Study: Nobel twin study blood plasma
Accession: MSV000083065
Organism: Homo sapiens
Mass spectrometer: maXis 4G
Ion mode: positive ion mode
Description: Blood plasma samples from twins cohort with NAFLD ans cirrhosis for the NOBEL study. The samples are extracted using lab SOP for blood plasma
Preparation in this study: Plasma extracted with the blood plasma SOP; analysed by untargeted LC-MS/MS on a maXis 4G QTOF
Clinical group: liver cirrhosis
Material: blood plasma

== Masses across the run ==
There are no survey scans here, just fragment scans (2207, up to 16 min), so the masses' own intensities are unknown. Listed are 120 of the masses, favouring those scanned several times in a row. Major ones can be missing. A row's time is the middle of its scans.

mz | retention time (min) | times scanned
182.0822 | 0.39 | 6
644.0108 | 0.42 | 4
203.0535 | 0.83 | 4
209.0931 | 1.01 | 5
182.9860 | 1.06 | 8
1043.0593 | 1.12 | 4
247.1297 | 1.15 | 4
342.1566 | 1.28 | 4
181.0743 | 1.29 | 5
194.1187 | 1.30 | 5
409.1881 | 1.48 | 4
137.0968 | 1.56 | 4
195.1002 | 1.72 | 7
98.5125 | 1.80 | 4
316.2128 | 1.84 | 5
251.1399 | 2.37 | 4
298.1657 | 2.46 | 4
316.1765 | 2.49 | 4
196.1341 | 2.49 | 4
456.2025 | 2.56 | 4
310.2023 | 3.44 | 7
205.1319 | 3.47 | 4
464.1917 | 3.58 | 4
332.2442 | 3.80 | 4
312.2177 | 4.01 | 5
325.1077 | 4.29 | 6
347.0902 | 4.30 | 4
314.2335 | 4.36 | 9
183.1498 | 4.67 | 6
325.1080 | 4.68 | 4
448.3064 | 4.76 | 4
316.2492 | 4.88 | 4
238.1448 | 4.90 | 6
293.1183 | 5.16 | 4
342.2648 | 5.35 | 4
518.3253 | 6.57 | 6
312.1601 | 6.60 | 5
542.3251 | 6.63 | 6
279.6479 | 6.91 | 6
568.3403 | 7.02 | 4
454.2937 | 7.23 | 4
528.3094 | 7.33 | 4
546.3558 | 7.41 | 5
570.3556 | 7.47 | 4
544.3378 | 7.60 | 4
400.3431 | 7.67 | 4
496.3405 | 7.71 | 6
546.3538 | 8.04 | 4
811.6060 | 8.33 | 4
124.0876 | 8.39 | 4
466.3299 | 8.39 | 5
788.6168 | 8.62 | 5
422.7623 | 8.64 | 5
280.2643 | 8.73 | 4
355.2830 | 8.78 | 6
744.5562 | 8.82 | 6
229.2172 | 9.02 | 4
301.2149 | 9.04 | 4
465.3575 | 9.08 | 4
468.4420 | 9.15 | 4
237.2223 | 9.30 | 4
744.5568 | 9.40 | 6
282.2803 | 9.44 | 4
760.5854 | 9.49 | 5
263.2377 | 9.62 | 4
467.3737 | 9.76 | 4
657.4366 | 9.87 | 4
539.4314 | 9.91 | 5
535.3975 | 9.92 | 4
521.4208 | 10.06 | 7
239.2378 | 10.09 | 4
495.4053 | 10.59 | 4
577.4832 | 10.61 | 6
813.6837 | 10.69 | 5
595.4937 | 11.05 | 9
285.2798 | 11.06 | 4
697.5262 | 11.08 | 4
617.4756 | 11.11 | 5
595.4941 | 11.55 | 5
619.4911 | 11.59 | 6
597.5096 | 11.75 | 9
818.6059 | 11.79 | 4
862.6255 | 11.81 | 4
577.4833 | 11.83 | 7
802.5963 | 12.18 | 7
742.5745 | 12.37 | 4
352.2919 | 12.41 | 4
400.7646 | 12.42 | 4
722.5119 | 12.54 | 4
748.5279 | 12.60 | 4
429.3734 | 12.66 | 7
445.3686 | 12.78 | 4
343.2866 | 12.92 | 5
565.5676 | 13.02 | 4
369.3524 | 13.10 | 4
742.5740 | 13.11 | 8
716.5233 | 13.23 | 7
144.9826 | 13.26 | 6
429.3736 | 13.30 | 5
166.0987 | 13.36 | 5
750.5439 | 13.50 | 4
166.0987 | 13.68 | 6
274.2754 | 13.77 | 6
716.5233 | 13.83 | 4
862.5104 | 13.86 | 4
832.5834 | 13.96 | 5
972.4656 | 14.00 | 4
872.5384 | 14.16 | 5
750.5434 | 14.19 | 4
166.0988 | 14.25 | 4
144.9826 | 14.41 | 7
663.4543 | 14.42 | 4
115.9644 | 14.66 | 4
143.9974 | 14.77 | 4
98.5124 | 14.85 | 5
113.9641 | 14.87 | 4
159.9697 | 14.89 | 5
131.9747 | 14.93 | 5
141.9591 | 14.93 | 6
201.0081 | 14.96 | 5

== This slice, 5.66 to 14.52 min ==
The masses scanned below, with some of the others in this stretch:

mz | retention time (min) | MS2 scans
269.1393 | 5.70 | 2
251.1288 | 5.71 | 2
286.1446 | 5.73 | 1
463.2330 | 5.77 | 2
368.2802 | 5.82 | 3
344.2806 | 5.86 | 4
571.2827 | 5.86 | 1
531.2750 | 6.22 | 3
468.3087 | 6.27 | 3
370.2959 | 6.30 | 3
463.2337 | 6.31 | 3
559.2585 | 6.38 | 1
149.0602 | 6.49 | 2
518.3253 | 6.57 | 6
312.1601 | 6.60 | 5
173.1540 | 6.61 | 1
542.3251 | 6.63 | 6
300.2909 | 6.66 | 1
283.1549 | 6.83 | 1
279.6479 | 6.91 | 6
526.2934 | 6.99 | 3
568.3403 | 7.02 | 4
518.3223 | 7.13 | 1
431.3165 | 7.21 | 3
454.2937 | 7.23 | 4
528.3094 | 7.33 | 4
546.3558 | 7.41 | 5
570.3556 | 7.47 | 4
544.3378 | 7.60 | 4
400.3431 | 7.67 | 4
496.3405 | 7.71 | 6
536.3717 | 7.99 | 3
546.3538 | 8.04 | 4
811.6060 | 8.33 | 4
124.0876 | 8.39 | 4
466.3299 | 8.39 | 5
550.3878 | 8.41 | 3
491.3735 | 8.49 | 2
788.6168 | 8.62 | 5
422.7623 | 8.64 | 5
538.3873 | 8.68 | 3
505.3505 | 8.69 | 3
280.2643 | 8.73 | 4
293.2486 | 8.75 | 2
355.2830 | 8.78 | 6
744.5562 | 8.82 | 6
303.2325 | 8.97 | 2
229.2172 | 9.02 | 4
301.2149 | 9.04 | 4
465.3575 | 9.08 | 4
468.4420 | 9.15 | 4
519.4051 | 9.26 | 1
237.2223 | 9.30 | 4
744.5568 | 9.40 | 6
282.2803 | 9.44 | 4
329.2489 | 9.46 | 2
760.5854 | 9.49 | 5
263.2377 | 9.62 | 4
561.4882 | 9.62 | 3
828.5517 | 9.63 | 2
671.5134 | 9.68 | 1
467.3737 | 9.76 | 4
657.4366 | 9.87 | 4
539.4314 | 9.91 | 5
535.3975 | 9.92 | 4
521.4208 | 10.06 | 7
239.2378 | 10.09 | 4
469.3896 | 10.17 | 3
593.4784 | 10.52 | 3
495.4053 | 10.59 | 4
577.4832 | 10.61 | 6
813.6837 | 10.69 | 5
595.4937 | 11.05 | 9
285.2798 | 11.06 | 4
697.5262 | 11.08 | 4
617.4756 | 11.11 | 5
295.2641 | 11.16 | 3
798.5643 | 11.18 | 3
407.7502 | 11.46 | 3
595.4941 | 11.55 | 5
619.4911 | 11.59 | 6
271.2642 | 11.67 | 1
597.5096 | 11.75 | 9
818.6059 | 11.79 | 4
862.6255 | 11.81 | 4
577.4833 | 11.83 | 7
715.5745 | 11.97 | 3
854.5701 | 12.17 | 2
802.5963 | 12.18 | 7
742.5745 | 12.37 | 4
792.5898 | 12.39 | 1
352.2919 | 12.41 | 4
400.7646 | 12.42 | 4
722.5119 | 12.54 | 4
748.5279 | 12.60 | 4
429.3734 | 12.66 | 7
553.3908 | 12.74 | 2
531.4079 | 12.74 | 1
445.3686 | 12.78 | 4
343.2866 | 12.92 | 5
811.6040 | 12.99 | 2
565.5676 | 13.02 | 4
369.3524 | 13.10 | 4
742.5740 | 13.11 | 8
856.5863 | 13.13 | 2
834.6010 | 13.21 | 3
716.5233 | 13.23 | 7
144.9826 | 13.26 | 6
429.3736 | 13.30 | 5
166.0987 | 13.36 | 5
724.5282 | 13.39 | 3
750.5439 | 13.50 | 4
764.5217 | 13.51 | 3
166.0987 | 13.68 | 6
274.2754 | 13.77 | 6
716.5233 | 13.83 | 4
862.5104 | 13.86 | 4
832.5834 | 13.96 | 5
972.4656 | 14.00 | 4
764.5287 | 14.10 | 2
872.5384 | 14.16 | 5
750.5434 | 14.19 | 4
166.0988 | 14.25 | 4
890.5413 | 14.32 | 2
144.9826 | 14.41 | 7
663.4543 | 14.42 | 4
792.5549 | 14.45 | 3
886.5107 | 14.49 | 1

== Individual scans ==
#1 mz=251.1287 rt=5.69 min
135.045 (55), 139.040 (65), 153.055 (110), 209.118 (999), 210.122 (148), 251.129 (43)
Peaks explained: 209.118 C12H17O3+, 153.055 C8H9O3+, 139.040 C7H7O3+. Composition C14H19O4+; not identified further. (p = 1.00).
Possible structures (probability):
CCCCCc1oc(CCC(=O)O)c(C(=O)O)c1C as [M+H-H2O]+ 0.12
(7-methoxy-2,2-dimethyl-3,4-dihydrochromen-6-yl) acetate, COc1cc2c(cc1OC(C)=O)CCC(C)(C)O2 as [M+H]+ 0.10
not listed 0.78

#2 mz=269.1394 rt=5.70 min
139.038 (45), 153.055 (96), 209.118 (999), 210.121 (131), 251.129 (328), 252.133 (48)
Assigned product ions: 251.129 C14H19O4+, 209.118 C12H17O3+. Composition C14H21O5+; not identified further. (p = 0.99)

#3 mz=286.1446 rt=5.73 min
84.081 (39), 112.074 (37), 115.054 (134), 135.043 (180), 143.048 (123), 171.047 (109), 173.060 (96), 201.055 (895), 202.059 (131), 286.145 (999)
Assigned product ions: 201.055 C12H9O3+, 173.060 C11H9O2+, 135.043 C8H7O2+, 115.054 C9H7+, 84.081 C5H10N+. Neutral formula C17H19NO3 ([M+H]+); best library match Piperine, SMILES O=C(C=CC=Cc1ccc2c(c1)OCO2)N1CCCCC1. Class: Alkaloids and derivatives.

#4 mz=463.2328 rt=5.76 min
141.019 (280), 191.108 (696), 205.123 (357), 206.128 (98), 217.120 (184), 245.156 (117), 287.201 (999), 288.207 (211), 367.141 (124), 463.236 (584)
Peaks explained: 287.201 C19H27O2+, 205.123 C13H17O2+, 191.108 C12H15O2+. Composition C25H35O8+; not identified further. (p = 0.98)

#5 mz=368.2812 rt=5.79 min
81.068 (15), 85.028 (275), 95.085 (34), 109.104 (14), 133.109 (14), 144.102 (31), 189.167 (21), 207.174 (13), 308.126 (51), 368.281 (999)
Assigned product ions: 207.174 C14H23O+, 144.102 C7H14NO2+, 95.085 C7H11+, 85.028 C4H5O2+. acylcarnitine; CAR 14:2; C21H37NO4; [M+H]+.

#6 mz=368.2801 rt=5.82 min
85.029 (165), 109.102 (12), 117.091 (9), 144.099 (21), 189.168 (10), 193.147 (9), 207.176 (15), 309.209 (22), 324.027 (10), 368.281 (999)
Fragment formulas: 309.209 C18H29O4+, 85.029 C4H5O2+. Composition C21H38NO4+; not identified further. (p = 0.94) Likely class: Fatty Acyls.

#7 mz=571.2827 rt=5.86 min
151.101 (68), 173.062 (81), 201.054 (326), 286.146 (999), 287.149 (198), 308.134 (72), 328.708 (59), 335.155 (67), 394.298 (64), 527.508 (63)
Assigned product ions: 286.146 C17H20NO3+, 201.054 C12H9O3+. Ion formula probably C34H39N2O6+. (p = 0.60)

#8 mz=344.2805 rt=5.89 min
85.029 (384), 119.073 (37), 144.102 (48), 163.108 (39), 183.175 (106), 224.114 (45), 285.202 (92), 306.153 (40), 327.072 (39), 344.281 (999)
Assigned product ions: 183.175 C12H23O+, 85.029 C4H5O2+. Composition C19H38NO4+; not identified further. (p = 0.99) Likely class: Fatty Acyls.

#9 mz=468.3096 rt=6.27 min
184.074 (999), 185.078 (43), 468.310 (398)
Composition C22H47NO7P+; not identified further. (p = 1.00) Likely class: Glycerophospholipids.

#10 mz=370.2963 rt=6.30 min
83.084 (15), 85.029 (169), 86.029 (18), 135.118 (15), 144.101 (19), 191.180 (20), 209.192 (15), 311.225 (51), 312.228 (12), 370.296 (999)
Fragments: 311.225 C18H31O4+, 191.180 C14H23+, 85.029 C4H5O2+. Level 3: CAR 14:1 | C21H39NO4 | [M+H]+.

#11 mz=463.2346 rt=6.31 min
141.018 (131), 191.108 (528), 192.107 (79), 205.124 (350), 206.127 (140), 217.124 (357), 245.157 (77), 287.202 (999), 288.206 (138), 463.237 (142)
Assigned ions: 287.202 C19H27O2+, 217.124 C14H17O2+, 191.108 C12H15O2+. Composition C25H35O8+; not identified further. (p = 0.97)

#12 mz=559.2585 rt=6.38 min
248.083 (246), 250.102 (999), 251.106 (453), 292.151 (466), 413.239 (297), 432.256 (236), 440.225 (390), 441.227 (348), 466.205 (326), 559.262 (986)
Fragment formulas: 441.227 C30H30FO2+, 292.151 C20H19FN+, 250.102 C17H13FN+. Ion C33H36FN2O5+, likely [M+H]+ of C33H35FN2O5; structure open. (p = 0.90). Likely class: Pyrroles.
Possible structures for C33H35FN2O5 [M+H]+ (probability):
CC(C)c1c(C(=O)Nc2ccccc2)c(-c2ccc(F)cc2)c(-c2ccccc2)n1CCC(O)CC(O)CC(=O)O 0.12
CC(C)c1c(C(=O)Nc2ccccc2)c(-c2ccccc2)c(-c2ccc(F)cc2)n1CCC(O)CCC(O)C(=O)O 0.06
CC(C)c1c(C(=O)Nc2ccccc2)c(-c2ccccc2)c(-c2ccccc2F)n1CCC(O)CC(O)CC(=O)O 0.04
CC(C)n1c(CCC(O)CC(O)CC(=O)O)c(-c2ccc(F)cc2)c(-c2ccccc2)c1C(=O)Nc1ccccc1 0.03
not listed 0.75

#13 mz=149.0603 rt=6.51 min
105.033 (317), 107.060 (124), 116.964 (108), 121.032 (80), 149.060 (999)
Ion C9H9O2+, likely [M+H]+ of C9H8O2; structure open. (p = 0.92)

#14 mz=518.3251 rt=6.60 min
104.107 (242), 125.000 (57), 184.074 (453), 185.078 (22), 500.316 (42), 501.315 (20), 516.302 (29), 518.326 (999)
Peaks explained: 184.074 C5H15NO4P+, 125.000 C2H6O4P+, 104.107 C5H14NO+. [M+H]+ of LPC 18:3, C26H48NO7P (rule-based lipid annotation). Double-bond position and branching are not determined.

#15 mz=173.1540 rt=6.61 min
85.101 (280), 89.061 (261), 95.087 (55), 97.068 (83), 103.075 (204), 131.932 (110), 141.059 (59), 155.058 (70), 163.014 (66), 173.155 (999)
Fragment formulas: 103.075 C5H11O2+, 85.101 C6H13+. Ion C10H21O2+, likely [M+H]+ of C10H20O2; structure open. (p = 0.94).
Possible structures for C10H20O2 [M+H]+ (probability):
Capric acid, CCCCCCCCCC(=O)O 0.33
not listed 0.67

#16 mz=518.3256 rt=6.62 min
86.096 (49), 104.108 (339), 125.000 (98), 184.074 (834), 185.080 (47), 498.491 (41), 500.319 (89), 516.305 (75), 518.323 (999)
Assigned product ions: 500.319 C26H47NO6P+, 184.074 C5H15NO4P+, 125.000 C2H6O4P+, 104.108 C5H14NO+. lysophosphatidylcholine; LPC 18:3; C26H48NO7P; [M+H]+.

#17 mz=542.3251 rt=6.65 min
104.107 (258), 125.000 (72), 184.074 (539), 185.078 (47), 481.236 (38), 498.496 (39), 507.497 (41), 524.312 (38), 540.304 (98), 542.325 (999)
Peaks explained: 524.312 C28H47NO6P+, 184.074 C5H15NO4P+, 125.000 C2H6O4P+, 104.107 C5H14NO+. LPC 20:5, C28H48NO7P, [M+H]+; lysophosphatidylcholine by its class-specific fragments.

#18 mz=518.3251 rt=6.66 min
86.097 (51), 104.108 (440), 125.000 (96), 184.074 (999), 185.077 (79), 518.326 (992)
Assigned product ions: 184.074 C5H15NO4P+, 104.108 C5H14NO+. LPC 18:3, C26H48NO7P, [M+H]+; lysophosphatidylcholine by its class-specific fragments.

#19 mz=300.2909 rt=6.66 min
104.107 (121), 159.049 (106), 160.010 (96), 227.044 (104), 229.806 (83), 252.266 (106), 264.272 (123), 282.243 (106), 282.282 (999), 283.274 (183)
Composition C18H38NO2+; not identified further. (p = 1.00)

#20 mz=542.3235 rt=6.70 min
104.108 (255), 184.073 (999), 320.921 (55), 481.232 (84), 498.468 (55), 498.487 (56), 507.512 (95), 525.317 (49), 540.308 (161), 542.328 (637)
Fragment formulas: 184.073 C5H15NO4P+, 104.108 C5H14NO+. LPC 20:5, C28H48NO7P, [M+H]+; lysophosphatidylcholine by its class-specific fragments.

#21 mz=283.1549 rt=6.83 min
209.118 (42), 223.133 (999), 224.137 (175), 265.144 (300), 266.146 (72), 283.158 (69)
Fragments: 265.144 C15H21O4+, 223.133 C13H19O3+, 209.118 C12H17O3+. Ion C15H23O5+, likely [M+H]+ of C15H22O5; structure open. (p = 0.93)

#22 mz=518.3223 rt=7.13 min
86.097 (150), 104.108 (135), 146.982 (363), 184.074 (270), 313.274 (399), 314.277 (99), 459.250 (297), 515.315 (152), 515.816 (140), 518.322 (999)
[M+Na]+ of LPC 16:0, C24H50NO7P. (p = 0.93)

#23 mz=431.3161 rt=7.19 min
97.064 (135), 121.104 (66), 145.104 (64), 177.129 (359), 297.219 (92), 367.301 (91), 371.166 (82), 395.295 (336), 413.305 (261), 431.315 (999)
Fragments: 395.295 C27H39O2+, 177.129 C12H17O+. Composition C27H43O4+; not identified further. (p = 0.99)

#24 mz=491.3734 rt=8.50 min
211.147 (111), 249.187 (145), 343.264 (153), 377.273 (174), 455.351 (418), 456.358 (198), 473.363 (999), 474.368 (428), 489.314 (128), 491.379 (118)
Peaks explained: 473.363 C30H49O4+, 455.351 C30H47O3+, 343.264 C23H35O2+. Composition C30H51O5+; not identified further. (p = 0.96)

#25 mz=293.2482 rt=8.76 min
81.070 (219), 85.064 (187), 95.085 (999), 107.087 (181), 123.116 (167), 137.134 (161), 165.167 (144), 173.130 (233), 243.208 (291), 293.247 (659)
Composition C19H33O2+; not identified further. (p = 0.99)

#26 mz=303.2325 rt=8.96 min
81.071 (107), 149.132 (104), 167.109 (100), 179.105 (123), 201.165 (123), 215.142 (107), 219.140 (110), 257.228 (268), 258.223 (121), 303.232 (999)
Fragments: 257.228 C19H29+, 219.140 C14H19O2+, 201.165 C15H21+, 81.071 C6H9+. Composition C20H31O2+; not identified further. (p = 1.00)

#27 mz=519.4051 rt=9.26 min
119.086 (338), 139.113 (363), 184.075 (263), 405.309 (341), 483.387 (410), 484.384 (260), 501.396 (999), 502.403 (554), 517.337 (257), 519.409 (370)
Assigned product ions: 501.396 C32H53O4+, 483.387 C32H51O3+. Ion formula probably C32H55O5+. (p = 0.66)

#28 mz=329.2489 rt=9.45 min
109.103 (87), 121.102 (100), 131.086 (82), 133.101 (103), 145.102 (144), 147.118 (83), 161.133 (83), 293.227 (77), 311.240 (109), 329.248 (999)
Peaks explained: 311.240 C22H31O+, 145.102 C11H13+, 133.101 C10H13+, 121.102 C9H13+. Composition C22H33O2+; not identified further. (p = 1.00)

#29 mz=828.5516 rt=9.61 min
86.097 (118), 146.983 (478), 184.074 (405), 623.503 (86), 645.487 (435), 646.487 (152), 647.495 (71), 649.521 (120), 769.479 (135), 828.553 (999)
Fragments: 769.479 C43H71NaO8P+, 146.983 C2H5NaO4P+. Composition C46H80NNaO8P+; not identified further. (p = 0.98) Likely class: Glycerophospholipids.

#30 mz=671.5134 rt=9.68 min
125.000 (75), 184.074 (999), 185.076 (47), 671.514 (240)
[M+H]+ of SM 32:3;O2, C37H71N2O6P (rule-based lipid annotation).

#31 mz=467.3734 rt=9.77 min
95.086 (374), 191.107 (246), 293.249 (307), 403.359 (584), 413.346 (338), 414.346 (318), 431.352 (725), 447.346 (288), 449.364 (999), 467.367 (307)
Fragments: 449.364 C28H49O4+, 431.352 C28H47O3+, 403.359 C27H47O2+. Ion formula probably C28H51O5+. (p = 0.55)

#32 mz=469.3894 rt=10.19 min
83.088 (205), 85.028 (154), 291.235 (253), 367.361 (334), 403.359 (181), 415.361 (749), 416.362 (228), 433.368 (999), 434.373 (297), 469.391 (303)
Peaks explained: 433.368 C28H49O3+, 415.361 C28H47O2+, 403.359 C27H47O2+, 367.361 C24H47O2+. Ion formula probably C28H53O5+. (p = 0.74)

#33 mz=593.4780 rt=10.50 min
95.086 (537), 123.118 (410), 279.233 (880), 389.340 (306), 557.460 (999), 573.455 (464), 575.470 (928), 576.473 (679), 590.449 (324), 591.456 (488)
Assigned ions: 575.470 C36H63O5+, 557.460 C36H61O4+, 279.233 C18H31O2+, 95.086 C7H11+. Composition C36H65O6+; not identified further. (p = 0.95)

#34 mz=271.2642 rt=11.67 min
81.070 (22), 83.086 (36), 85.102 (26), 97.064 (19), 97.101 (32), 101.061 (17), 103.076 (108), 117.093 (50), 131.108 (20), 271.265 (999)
Fragments: 117.093 C6H13O2+, 103.076 C5H11O2+, 83.086 C6H11+. Composition C17H35O2+; not identified further. (p = 1.00)

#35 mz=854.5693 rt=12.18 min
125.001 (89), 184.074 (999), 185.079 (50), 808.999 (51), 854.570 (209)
Composition C48H82NNaO8P+; not identified further. (p = 0.97) Likely class: Glycerophospholipids. This ion alone may not settle the call.

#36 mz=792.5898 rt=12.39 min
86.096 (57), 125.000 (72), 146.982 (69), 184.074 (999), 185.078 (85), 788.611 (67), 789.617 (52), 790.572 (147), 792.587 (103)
Assigned product ions: 184.074 C5H15NO4P+, 125.000 C2H6O4P+, 86.096 C5H12N+. [M+H]+ of PC O-38:6, C46H82NO7P. (p = 0.90)

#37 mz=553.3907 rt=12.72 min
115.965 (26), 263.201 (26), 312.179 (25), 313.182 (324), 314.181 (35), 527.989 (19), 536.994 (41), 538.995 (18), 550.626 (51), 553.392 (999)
Tentatively CCCCCCCCCCCCOC(=O)CCSCCC(=O)OCCCCCCC(O)CCCCC or a related isomer (C30H58O5S, [M+Na]+). This ion alone may not settle the call. (p = 0.69)

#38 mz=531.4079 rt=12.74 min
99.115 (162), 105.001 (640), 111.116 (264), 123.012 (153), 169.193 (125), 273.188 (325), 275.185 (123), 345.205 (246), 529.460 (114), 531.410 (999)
Elutes with scan 37, and the two masses fit one molecule, C30H58O5S, as [M+Na]+ there and [M+H]+ here. So this ion is probably C30H59O5S+.
Possible structures for C30H58O5S [M+H]+ (probability):
Didodecyl 3,3'-sulphinylbispropionate, CCCCCCCCCCCCOC(=O)CC[S+]([O-])CCC(=O)OCCCCCCCCCCCC 0.22
CCCCCCCCCCCCOC(=O)CCSCCC(=O)OCCCCCCC(O)CCCCC 0.20
not listed 0.58

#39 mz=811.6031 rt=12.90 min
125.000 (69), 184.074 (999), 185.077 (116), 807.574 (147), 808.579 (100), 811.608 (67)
Tentatively the lipid PC 38:4 (C46H84NO8P, [M+H]+). The selected precursor is its M+1 isotope peak. (p = 0.65)

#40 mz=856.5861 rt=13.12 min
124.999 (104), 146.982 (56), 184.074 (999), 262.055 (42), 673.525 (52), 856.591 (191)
Assigned ions: 673.525 C45H69O4+, 184.074 C5H15NO4P+, 124.999 C2H6O4P+. Ion C50H83NO8P+, likely [M+H]+ of C50H82NO8P; structure open. (p = 0.94) Likely class: Glycerophospholipids.

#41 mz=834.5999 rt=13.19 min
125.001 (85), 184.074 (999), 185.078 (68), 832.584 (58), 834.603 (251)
[M+H]+ of PC 40:6, C48H84NO8P. (p = 0.98)

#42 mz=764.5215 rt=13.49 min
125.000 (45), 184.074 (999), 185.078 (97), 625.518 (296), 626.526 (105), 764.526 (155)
Composition C41H76NNaO8P+; not identified further. (p = 0.97) Likely class: Glycerophospholipids. This ion alone may not settle the call.

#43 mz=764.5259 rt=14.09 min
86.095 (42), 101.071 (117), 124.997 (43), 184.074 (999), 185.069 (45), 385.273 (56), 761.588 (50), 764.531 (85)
Assigned ions: 184.074 C5H15NO4P+, 86.095 C5H12N+. Ion formula probably C43H75NO8P+.

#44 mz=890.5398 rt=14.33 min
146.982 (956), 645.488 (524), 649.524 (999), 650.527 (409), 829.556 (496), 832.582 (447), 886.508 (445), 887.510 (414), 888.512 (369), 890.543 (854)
Not annotated.

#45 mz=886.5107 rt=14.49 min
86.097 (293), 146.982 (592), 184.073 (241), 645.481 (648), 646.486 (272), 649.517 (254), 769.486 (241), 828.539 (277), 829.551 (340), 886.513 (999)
Small ions: 86.097 C5H12N+.

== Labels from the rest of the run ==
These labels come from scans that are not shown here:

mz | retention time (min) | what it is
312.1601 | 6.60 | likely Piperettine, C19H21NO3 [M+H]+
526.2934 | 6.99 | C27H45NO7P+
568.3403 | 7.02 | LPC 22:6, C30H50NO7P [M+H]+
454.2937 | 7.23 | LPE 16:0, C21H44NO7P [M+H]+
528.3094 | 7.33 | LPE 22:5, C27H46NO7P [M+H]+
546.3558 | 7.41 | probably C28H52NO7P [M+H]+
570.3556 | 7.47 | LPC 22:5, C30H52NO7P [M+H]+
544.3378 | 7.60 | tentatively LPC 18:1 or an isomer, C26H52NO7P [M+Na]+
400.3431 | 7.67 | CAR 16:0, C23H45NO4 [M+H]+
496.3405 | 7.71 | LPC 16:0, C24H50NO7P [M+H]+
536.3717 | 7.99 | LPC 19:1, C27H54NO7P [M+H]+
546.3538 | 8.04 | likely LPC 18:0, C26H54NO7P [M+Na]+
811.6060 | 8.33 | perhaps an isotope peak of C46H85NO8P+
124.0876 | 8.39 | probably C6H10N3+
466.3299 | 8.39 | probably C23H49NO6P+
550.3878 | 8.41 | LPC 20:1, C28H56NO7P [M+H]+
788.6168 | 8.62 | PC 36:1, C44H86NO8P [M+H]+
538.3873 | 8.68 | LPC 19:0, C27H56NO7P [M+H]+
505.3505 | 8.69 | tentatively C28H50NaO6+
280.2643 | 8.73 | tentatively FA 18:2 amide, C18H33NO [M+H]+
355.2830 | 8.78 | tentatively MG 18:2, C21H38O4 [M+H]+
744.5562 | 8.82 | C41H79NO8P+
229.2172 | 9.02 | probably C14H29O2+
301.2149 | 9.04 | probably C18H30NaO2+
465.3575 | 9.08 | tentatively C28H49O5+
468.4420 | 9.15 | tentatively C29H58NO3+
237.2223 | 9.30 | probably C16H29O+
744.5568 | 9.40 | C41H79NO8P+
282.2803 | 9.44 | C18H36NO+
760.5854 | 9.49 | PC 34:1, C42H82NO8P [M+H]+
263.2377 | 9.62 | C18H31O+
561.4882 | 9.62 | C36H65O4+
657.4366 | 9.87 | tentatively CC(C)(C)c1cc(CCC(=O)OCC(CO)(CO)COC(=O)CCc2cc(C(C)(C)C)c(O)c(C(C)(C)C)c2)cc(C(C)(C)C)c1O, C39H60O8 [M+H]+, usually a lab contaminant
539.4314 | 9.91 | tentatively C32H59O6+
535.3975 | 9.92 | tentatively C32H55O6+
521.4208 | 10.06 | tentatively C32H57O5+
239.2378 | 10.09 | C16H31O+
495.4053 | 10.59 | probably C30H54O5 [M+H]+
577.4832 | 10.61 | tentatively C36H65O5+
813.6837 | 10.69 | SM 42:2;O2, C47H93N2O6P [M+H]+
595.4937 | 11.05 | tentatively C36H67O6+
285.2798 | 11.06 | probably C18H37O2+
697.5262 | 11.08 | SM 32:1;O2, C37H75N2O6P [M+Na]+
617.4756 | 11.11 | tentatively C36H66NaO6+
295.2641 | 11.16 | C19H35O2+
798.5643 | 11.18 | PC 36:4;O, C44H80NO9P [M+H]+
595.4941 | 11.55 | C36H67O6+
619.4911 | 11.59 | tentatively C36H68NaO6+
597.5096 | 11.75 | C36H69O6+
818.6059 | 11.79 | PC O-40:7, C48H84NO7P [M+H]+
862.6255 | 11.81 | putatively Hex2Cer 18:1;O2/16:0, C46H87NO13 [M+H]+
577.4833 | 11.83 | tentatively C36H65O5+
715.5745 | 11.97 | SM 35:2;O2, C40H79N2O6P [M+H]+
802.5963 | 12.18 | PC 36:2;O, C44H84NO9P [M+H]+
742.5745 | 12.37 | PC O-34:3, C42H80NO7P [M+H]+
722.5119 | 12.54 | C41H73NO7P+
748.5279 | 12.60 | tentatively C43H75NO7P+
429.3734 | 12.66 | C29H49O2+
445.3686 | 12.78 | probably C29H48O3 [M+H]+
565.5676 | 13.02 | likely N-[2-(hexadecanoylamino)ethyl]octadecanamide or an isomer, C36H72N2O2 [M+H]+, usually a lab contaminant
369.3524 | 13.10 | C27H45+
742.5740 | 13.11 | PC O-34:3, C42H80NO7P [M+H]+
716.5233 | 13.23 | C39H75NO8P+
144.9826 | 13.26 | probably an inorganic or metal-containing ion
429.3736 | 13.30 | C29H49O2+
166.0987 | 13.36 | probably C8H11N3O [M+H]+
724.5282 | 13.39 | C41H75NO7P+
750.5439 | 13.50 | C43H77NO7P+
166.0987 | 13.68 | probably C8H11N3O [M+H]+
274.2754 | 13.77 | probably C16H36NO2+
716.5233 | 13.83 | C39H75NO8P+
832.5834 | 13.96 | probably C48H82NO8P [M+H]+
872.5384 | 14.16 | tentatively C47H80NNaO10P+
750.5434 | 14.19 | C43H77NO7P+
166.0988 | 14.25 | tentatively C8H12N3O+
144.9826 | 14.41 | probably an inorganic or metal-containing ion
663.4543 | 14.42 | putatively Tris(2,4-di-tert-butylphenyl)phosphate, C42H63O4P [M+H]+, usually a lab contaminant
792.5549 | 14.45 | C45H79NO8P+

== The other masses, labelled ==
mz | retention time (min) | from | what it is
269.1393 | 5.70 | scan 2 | C14H21O5+
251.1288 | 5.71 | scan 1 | C14H19O4+
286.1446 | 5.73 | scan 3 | putatively Piperine, C17H19NO3 [M+H]+
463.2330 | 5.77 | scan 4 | C25H35O8+
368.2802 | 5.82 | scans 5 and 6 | CAR 14:2, C21H37NO4 [M+H]+
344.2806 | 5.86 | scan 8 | C19H38NO4+
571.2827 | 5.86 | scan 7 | tentatively C34H39N2O6+
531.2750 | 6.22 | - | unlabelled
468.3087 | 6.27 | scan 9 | C22H47NO7P+
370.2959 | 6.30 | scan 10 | CAR 14:1, C21H39NO4 [M+H]+
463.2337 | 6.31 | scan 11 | C25H35O8+
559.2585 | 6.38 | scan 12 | probably C33H35FN2O5 [M+H]+
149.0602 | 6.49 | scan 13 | probably C9H8O2 [M+H]+
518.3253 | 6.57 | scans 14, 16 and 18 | LPC 18:3, C26H48NO7P [M+H]+
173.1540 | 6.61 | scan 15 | probably C10H20O2 [M+H]+
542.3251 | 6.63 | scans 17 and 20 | LPC 20:5, C28H48NO7P [M+H]+
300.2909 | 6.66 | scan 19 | C18H38NO2+
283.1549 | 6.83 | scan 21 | probably C15H22O5 [M+H]+
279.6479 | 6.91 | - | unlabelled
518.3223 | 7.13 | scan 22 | LPC 16:0, C24H50NO7P [M+Na]+
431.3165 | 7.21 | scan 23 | C27H43O4+
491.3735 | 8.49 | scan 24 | C30H51O5+
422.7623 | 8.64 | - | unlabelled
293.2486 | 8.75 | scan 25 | C19H33O2+
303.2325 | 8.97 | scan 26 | C20H31O2+
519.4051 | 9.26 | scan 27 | tentatively C32H55O5+
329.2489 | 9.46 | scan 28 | C22H33O2+
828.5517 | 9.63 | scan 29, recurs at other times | C46H80NNaO8P+ (perhaps background, or a peak's tail)
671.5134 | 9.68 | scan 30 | SM 32:3;O2, C37H71N2O6P [M+H]+
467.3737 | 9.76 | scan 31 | tentatively C28H51O5+
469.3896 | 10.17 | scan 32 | tentatively C28H53O5+
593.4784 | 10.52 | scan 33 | C36H65O6+
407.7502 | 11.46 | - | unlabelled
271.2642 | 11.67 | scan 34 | C17H35O2+
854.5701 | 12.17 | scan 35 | probably C48H82NNaO8P+
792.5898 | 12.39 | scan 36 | PC O-38:6, C46H82NO7P [M+H]+
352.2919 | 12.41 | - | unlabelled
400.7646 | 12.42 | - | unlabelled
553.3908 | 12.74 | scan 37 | tentatively CCCCCCCCCCCCOC(=O)CCSCCC(=O)OCCCCCCC(O)CCCCC or an isomer, C30H58O5S [M+Na]+, usually a lab contaminant
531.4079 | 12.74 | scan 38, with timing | probably [M+H]+ of the molecule that gives 553.3908 (tentatively CCCCCCCCCCCCOC(=O)CCSCCC(=O)OCCCCCCC(O)CCCCC or an isomer), usually a lab contaminant
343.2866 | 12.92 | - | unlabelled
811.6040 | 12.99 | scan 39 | perhaps an isotope peak of C46H85NO8P+
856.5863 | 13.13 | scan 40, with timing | probably C50H82NO8P [M+H]+, though it may just be [M+Na]+ of the molecule that gives 834.6010 (PC 40:6)
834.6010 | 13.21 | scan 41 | PC 40:6, C48H84NO8P [M+H]+
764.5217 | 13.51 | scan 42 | probably C41H76NNaO8P+
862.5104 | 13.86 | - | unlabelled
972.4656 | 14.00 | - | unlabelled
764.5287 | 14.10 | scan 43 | tentatively C43H75NO8P+
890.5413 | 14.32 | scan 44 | unlabelled
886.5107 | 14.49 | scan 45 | unlabelled

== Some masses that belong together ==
- At 12.74 min, 2 masses probably come from one molecule, tentatively CCCCCCCCCCCCOC(=O)CCSCCC(=O)OCCCCCCC(O)CCCCC or an isomer (C30H58O5S), usually a lab contaminant: 553.3908 [M+Na]+ and 531.4079 [M+H]+.